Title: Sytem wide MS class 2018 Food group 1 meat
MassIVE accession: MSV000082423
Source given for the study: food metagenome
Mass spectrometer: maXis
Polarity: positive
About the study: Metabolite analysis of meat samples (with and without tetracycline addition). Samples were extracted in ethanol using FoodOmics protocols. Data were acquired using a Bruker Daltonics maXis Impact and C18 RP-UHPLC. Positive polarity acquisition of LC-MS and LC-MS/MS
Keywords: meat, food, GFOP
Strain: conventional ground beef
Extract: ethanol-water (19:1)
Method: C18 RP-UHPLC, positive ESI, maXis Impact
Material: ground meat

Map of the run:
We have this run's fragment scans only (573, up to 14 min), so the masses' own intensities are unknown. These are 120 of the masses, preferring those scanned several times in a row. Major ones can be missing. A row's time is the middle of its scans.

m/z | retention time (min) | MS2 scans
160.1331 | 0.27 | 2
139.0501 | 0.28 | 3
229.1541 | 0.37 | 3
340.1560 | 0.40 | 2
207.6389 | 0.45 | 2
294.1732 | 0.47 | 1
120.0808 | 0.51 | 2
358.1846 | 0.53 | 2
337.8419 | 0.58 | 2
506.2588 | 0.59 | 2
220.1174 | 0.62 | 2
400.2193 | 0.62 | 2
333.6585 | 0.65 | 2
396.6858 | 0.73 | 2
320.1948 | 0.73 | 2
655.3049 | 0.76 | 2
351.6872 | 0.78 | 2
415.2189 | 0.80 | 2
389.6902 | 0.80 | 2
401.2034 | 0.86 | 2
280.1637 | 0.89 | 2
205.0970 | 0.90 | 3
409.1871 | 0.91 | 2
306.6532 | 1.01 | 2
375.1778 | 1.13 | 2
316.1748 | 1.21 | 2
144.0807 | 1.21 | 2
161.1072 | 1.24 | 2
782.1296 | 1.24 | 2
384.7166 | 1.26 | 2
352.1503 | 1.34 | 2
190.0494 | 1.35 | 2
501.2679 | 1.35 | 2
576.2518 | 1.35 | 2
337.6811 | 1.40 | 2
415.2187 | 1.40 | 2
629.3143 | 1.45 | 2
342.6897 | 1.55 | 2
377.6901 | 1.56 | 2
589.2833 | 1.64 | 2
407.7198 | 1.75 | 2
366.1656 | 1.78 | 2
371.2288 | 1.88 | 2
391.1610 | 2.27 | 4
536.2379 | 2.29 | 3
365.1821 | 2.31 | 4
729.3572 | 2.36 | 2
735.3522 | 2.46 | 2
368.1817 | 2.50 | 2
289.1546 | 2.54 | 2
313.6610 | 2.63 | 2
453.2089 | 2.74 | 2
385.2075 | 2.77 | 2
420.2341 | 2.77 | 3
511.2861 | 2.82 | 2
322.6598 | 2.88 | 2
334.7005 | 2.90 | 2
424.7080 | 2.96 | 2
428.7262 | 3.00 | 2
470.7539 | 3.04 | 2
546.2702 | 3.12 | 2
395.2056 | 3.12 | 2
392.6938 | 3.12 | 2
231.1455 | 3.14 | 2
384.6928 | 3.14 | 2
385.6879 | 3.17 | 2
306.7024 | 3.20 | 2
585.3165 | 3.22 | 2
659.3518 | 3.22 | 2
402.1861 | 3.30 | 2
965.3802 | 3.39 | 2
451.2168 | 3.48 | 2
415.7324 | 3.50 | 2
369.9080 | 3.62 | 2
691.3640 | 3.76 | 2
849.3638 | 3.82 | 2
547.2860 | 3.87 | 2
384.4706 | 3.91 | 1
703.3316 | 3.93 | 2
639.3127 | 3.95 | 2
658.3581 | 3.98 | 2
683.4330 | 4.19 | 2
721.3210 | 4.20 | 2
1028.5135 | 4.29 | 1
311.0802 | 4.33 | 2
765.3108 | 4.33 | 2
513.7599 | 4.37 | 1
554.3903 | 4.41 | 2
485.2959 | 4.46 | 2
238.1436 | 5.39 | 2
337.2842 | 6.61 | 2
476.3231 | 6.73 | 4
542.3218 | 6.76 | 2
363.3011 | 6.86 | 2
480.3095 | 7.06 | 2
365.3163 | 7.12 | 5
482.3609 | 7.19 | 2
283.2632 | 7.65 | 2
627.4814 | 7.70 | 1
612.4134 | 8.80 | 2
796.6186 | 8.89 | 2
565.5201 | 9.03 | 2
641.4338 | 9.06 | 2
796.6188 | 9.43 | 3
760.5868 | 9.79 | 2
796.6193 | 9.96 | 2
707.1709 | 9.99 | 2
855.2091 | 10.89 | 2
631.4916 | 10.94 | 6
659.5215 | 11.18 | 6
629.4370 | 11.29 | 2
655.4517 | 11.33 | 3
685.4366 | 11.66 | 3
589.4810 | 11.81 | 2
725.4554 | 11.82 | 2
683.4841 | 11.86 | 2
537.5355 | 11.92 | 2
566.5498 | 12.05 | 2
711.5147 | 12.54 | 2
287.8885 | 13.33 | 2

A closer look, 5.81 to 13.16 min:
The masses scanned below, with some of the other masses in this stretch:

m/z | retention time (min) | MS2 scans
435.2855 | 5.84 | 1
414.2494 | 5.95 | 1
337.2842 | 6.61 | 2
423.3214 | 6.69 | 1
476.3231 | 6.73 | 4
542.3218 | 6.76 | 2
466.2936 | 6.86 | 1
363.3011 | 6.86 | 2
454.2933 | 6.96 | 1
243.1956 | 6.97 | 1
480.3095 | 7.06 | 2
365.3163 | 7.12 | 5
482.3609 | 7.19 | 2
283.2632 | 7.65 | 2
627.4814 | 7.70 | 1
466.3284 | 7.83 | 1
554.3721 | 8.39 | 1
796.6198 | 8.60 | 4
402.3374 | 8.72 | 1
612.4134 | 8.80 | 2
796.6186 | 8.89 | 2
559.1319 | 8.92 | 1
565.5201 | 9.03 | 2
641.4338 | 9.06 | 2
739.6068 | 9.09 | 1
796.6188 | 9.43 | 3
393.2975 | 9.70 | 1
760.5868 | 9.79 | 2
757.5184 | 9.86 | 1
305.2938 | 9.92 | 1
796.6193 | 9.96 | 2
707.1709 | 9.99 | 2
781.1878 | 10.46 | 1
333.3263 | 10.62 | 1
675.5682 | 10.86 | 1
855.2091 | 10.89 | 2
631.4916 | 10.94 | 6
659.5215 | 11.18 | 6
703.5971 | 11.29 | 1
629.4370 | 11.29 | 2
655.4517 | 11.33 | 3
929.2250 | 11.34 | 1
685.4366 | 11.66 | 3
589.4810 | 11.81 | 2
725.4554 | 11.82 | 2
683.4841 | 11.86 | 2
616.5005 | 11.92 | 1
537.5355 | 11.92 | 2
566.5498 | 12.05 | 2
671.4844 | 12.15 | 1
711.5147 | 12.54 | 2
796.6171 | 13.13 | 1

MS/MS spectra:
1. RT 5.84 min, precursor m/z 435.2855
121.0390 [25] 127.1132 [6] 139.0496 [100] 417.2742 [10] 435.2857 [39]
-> Ion formula C24H39N2O5+; adduct and structure open. Estimated probability 0.95.
Assigned peaks:
121.0390 = C6H5N2O+
139.0496 = C6H7N2O2+
417.2742 = C24H37N2O4+ loss of H2O
435.2857 = C24H39N2O5+ (precursor)

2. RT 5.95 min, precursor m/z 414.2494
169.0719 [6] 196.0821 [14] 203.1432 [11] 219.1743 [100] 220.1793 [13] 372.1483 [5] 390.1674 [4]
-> No formula scored well. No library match.

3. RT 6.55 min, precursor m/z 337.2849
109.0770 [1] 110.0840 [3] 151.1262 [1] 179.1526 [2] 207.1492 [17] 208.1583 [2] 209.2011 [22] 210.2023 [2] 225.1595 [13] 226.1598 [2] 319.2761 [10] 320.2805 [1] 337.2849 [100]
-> Ion formula C20H37N2O2+; adduct and structure open. Estimated probability 0.99.
Assigned peaks:
207.1492 = C12H19N2O+ loss of C8H18O
209.2011 = C13H25N2+ loss of C7H12O2
225.1595 = C12H21N2O2+ loss of C8H16
319.2761 = C20H35N2O+ loss of H2O
337.2849 = C20H37N2O2+ (precursor)

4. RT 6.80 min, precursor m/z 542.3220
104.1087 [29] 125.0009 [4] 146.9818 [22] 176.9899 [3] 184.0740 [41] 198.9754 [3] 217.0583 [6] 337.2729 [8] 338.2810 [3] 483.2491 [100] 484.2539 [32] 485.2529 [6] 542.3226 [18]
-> Ion C26H50NNaO7P+, likely [M+Na]+ of C26H50NO7P; structure open. Estimated probability 0.98. Class: Glycerophospholipids.
Assigned peaks:
146.9818 = C2H5NaO4P+
483.2491 = C23H41NaO7P+ loss of C3H9N
542.3226 = C26H50NNaO7P+ (precursor)

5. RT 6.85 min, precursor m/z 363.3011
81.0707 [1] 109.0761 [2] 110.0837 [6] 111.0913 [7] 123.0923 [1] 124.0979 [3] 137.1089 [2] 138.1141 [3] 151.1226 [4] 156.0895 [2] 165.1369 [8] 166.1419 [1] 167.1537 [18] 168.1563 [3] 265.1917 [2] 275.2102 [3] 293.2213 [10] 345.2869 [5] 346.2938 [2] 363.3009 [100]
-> Ion formula C22H39N2O2+; adduct and structure open. Estimated probability 0.93.
Assigned peaks:
81.0707 = C6H9+
109.0761 = C6H9N2+
111.0913 = C6H11N2+
123.0923 = C7H11N2+
151.1226 = C9H15N2+
167.1537 = C10H19N2+ loss of C12H20O2
265.1917 = C15H25N2O2+ loss of C7H14
275.2102 = C17H27N2O+ loss of C5H12O
293.2213 = C17H29N2O2+ loss of C5H10
363.3009 = C22H39N2O2+ (precursor)

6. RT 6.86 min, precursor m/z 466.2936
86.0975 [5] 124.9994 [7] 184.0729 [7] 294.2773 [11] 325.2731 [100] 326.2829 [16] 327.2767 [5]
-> Ion formula C22H45NO7P+; adduct and structure open. Estimated probability 1.00. Class: Glycerophospholipids.
Assigned peaks:
124.9994 = C2H6O4P+
184.0729 = C5H15NO4P+
325.2731 = C20H37O3+ loss of C2H8NO4P

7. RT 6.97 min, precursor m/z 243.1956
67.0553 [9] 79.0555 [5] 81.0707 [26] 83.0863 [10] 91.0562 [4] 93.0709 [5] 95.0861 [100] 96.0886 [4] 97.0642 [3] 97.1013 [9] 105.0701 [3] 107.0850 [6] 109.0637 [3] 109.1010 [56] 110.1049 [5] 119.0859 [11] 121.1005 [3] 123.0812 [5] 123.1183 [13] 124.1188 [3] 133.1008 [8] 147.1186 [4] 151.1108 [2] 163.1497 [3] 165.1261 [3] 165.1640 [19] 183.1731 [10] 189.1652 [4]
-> Ion C14H27O3+, likely [M+H]+ of C14H26O3; structure open. Estimated probability 0.85.
Assigned peaks:
81.0707 = C6H9+ loss of C8H18O3
83.0863 = C6H11+ loss of C8H16O3
93.0709 = C7H9+
95.0861 = C7H11+ loss of C7H16O3
97.1013 = C7H13+ loss of C7H14O3
107.0850 = C8H11+
109.1010 = C8H13+ loss of C6H14O3
119.0859 = C9H11+
123.0812 = C8H11O+
133.1008 = C10H13+
165.1640 = C12H21+ loss of C2H6O3

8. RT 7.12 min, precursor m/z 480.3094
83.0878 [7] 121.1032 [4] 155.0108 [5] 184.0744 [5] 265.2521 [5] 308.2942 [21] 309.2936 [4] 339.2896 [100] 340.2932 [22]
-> LPE 18:1, C23H46NO7P, [M+H]+; lysophosphatidylethanolamine by its class-specific fragments.
Assigned peaks:
155.0108 = C3H8O5P+
265.2521 = C18H33O+
308.2942 = C20H38NO+ loss of C3H9O6P
339.2896 = C21H39O3+ loss of C2H8NO4P

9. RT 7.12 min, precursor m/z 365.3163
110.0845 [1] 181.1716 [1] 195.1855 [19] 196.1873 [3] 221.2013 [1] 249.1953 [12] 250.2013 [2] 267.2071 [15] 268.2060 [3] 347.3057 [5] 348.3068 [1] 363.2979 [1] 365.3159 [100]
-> Ion formula C22H41N2O2+; adduct and structure open. Estimated probability 0.99.
Assigned peaks:
195.1855 = C12H23N2+ loss of C10H18O2
221.2013 = C14H25N2+ loss of C8H16O2
249.1953 = C15H25N2O+ loss of C7H16O
267.2071 = C15H27N2O2+ loss of C7H14
347.3057 = C22H39N2O+ loss of H2O
365.3159 = C22H41N2O2+ (precursor)

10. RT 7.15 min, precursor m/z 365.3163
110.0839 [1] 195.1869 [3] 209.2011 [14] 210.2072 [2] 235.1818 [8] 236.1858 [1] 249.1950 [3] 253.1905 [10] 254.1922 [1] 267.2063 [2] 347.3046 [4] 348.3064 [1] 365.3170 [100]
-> Ion formula C22H41N2O2+; adduct and structure open. Estimated probability 0.97.
Assigned peaks:
209.2011 = C13H25N2+ loss of C9H16O2
235.1818 = C14H23N2O+ loss of C8H18O
249.1950 = C15H25N2O+ loss of C7H16O
253.1905 = C14H25N2O2+ loss of C8H16
267.2063 = C15H27N2O2+ loss of C7H14
347.3046 = C22H39N2O+ loss of H2O
365.3170 = C22H41N2O2+ (precursor)

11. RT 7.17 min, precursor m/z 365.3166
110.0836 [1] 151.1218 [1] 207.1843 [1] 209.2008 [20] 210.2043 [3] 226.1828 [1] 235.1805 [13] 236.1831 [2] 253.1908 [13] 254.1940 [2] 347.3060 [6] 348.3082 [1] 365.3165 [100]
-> Ion formula C22H41N2O2+; adduct and structure open. Estimated probability 0.97.
Assigned peaks:
209.2008 = C13H25N2+ loss of C9H16O2
235.1805 = C14H23N2O+ loss of C8H18O
253.1908 = C14H25N2O2+ loss of C8H16
347.3060 = C22H39N2O+ loss of H2O
365.3165 = C22H41N2O2+ (precursor)

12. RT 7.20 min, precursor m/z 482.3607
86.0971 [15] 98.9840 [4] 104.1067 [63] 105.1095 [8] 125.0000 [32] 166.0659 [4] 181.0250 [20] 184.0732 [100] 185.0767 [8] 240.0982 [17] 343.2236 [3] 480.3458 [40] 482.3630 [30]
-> Level 3: C24H52NO6P | [M+H]+ | LPC O-16:0 or isomer. Belongs to ether lysophosphatidylcholine.
Assigned peaks:
86.0971 = C5H12N+
98.9840 = H4O4P+
104.1067 = C5H14NO+
125.0000 = C2H6O4P+
184.0732 = C5H15NO4P+
482.3630 = C24H53NO6P+ (precursor)

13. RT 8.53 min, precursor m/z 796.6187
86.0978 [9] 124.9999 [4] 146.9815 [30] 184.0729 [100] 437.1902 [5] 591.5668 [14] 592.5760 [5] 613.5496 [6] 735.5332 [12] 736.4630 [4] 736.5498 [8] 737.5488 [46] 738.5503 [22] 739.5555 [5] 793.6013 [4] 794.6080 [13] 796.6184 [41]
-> Ion formula probably C44H88NNaO7P+. Estimated probability 0.80. Class: Glycerophospholipids.
Assigned peaks:
146.9815 = C2H5NaO4P+
591.5668 = C37H76NaO3+
737.5488 = C41H79NaO7P+ loss of C3H9N
796.6184 = C44H88NNaO7P+ (precursor)

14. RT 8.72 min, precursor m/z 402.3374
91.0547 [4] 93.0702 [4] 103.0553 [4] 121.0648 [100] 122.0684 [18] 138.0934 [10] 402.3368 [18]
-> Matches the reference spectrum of FA 18:1 amide of tyramine: C26H43NO2, ion [M+H]+. The isomer *NCc1cccc(OC)c1 with * = one 18:1 acyl chain fits about as well. Class: N-acyl amide.
Assigned peaks:
91.0547 = C7H7+
93.0702 = C7H9+
121.0648 = C8H9O+
402.3368 = C26H44NO2+ (precursor)

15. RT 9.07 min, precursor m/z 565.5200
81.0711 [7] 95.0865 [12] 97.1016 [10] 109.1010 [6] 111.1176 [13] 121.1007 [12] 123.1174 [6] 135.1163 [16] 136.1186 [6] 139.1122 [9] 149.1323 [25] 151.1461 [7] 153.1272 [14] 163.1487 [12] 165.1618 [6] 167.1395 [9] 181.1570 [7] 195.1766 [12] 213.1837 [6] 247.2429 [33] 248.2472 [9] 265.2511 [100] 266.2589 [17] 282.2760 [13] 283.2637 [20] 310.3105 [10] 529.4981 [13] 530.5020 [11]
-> Ion formula C36H69O4+; adduct and structure open. Estimated probability 1.00. Class: Fatty Acyls.
Assigned peaks:
95.0865 = C7H11+
97.1016 = C7H13+
109.1010 = C8H13+
111.1176 = C8H15+
121.1007 = C9H13+
123.1174 = C9H15+
135.1163 = C10H15+
139.1122 = C9H15O+
149.1323 = C11H17+
153.1272 = C10H17O+
163.1487 = C12H19+
213.1837 = C13H25O2+
247.2429 = C18H31+
265.2511 = C18H33O+
283.2637 = C18H35O2+
529.4981 = C36H65O2+ loss of 2 H2O

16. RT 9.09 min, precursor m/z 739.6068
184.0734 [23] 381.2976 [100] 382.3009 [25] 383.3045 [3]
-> Ion formula C42H84NaO8+; adduct and structure open. Estimated probability 0.96.
Assigned peaks:
381.2976 = C21H42NaO4+

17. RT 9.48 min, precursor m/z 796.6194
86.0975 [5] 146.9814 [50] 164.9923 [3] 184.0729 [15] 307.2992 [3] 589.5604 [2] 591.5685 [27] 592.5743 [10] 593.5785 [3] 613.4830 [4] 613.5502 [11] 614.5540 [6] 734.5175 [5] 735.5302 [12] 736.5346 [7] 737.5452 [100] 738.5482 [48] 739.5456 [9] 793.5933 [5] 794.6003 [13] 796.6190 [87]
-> Ion formula probably C44H88NNaO7P+. Estimated probability 0.80. Class: Glycerophospholipids.
Assigned peaks:
146.9814 = C2H5NaO4P+
737.5452 = C41H79NaO7P+ loss of C3H9N
796.6190 = C44H88NNaO7P+ (precursor)

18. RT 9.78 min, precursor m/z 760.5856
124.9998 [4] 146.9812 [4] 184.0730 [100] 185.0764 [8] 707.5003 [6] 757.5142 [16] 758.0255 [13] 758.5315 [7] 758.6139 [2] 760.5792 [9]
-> Lipid PC 34:1 (C42H82NO8P, [M+H]+); chains and positions are not fixed. Estimated probability 0.97.
Assigned peaks:
124.9998 = C2H6O4P+
184.0730 = C5H15NO4P+
760.5792 = C42H83NO8P+ (precursor)

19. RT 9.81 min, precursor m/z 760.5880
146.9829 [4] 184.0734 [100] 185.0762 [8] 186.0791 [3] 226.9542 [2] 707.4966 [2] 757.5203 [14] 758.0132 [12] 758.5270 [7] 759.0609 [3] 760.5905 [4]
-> Lipid PC 34:1 (C42H82NO8P, [M+H]+); chains and positions are not fixed. Estimated probability 0.97.
Assigned peaks:
184.0734 = C5H15NO4P+
760.5905 = C42H83NO8P+ (precursor)

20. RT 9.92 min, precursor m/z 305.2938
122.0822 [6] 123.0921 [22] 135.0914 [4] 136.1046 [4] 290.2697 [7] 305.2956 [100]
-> Fragments with one fitting formula: 135.0914 C8H11N2+, 123.0921 C7H11N2+. No formula scored well. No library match.

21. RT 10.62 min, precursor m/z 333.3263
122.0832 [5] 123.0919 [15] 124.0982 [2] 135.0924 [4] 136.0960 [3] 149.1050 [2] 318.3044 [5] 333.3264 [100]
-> Ion formula C22H41N2+; adduct and structure open. Estimated probability 0.99.
Assigned peaks:
122.0832 = C7H10N2+•
123.0919 = C7H11N2+
135.0924 = C8H11N2+ loss of C14H30
318.3044 = C21H38N2+•
333.3264 = C22H41N2+ (precursor)

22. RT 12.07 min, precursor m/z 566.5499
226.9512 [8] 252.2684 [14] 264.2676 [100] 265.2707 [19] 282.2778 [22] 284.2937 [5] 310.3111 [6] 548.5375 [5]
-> ceramide; Cer 18:1;O2/18:0; C36H71NO3; [M+H]+.
Assigned peaks:
252.2684 = C17H34N+
264.2676 = C18H34N+
282.2778 = C18H36NO+
284.2937 = C18H38NO+
310.3111 = C20H40NO+
548.5375 = C36H70NO2+ loss of H2O

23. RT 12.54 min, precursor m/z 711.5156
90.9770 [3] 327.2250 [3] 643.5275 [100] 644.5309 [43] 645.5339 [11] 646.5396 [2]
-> Ranked ion formulas (unconfirmed): C41H76O5PS+ 0.10. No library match.

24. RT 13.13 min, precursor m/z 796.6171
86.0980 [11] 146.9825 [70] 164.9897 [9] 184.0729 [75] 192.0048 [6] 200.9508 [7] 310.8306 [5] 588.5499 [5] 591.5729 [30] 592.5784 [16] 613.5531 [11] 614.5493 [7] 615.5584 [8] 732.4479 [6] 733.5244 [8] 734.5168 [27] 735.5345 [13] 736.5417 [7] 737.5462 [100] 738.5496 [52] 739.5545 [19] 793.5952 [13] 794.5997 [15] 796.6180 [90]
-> Ion formula probably C44H88NNaO7P+. Estimated probability 0.80. Class: Glycerophospholipids.
Assigned peaks:
146.9825 = C2H5NaO4P+
591.5729 = C39H75O3+
614.5493 = C38H73NNaO3+ loss of C6H15O4P
737.5462 = C41H79NaO7P+ loss of C3H9N
796.6180 = C44H88NNaO7P+ (precursor)

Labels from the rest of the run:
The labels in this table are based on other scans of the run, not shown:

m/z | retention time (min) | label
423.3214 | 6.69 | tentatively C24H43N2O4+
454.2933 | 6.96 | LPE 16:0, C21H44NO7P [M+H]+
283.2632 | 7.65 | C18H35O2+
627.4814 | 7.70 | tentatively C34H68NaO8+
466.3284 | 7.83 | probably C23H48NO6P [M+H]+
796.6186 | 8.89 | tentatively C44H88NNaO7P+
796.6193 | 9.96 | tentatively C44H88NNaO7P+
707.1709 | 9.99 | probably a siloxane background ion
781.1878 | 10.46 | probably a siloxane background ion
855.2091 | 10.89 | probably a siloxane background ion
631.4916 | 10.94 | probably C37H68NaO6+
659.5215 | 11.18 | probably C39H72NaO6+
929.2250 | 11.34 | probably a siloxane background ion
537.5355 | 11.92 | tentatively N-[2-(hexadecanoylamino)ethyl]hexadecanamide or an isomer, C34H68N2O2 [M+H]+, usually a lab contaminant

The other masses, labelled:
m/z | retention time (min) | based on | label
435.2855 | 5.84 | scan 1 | C24H39N2O5+
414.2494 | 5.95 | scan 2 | unknown
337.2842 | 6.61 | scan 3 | C20H37N2O2+
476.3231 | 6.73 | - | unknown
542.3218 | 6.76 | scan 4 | probably C26H50NO7P [M+Na]+
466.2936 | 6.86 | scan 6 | C22H45NO7P+
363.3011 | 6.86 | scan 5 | C22H39N2O2+
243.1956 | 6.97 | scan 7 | probably C14H26O3 [M+H]+
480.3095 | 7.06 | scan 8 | LPE 18:1, C23H46NO7P [M+H]+
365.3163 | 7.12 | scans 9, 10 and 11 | C22H41N2O2+
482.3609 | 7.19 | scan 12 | tentatively LPC O-16:0 or an isomer, C24H52NO6P [M+H]+
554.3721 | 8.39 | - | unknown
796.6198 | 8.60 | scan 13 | tentatively C44H88NNaO7P+
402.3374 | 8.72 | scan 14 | putatively FA 18:1 amide of tyramine or an isomer, C26H43NO2 [M+H]+
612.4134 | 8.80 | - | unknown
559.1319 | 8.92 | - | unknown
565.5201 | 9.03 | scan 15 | C36H69O4+
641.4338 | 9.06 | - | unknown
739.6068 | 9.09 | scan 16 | C42H84NaO8+
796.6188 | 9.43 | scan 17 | tentatively C44H88NNaO7P+
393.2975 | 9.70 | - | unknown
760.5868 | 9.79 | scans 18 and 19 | PC 34:1, C42H82NO8P [M+H]+
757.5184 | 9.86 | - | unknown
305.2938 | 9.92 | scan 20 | unknown
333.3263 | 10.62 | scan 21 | C22H41N2+
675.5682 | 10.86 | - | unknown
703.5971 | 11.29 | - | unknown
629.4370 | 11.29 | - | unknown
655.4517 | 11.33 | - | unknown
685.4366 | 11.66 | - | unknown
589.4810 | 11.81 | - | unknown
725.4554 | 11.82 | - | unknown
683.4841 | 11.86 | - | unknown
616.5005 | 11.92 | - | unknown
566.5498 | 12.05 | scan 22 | Cer 18:1;O2/18:0, C36H71NO3 [M+H]+
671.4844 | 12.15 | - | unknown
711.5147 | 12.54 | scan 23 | unknown
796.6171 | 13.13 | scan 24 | tentatively C44H88NNaO7P+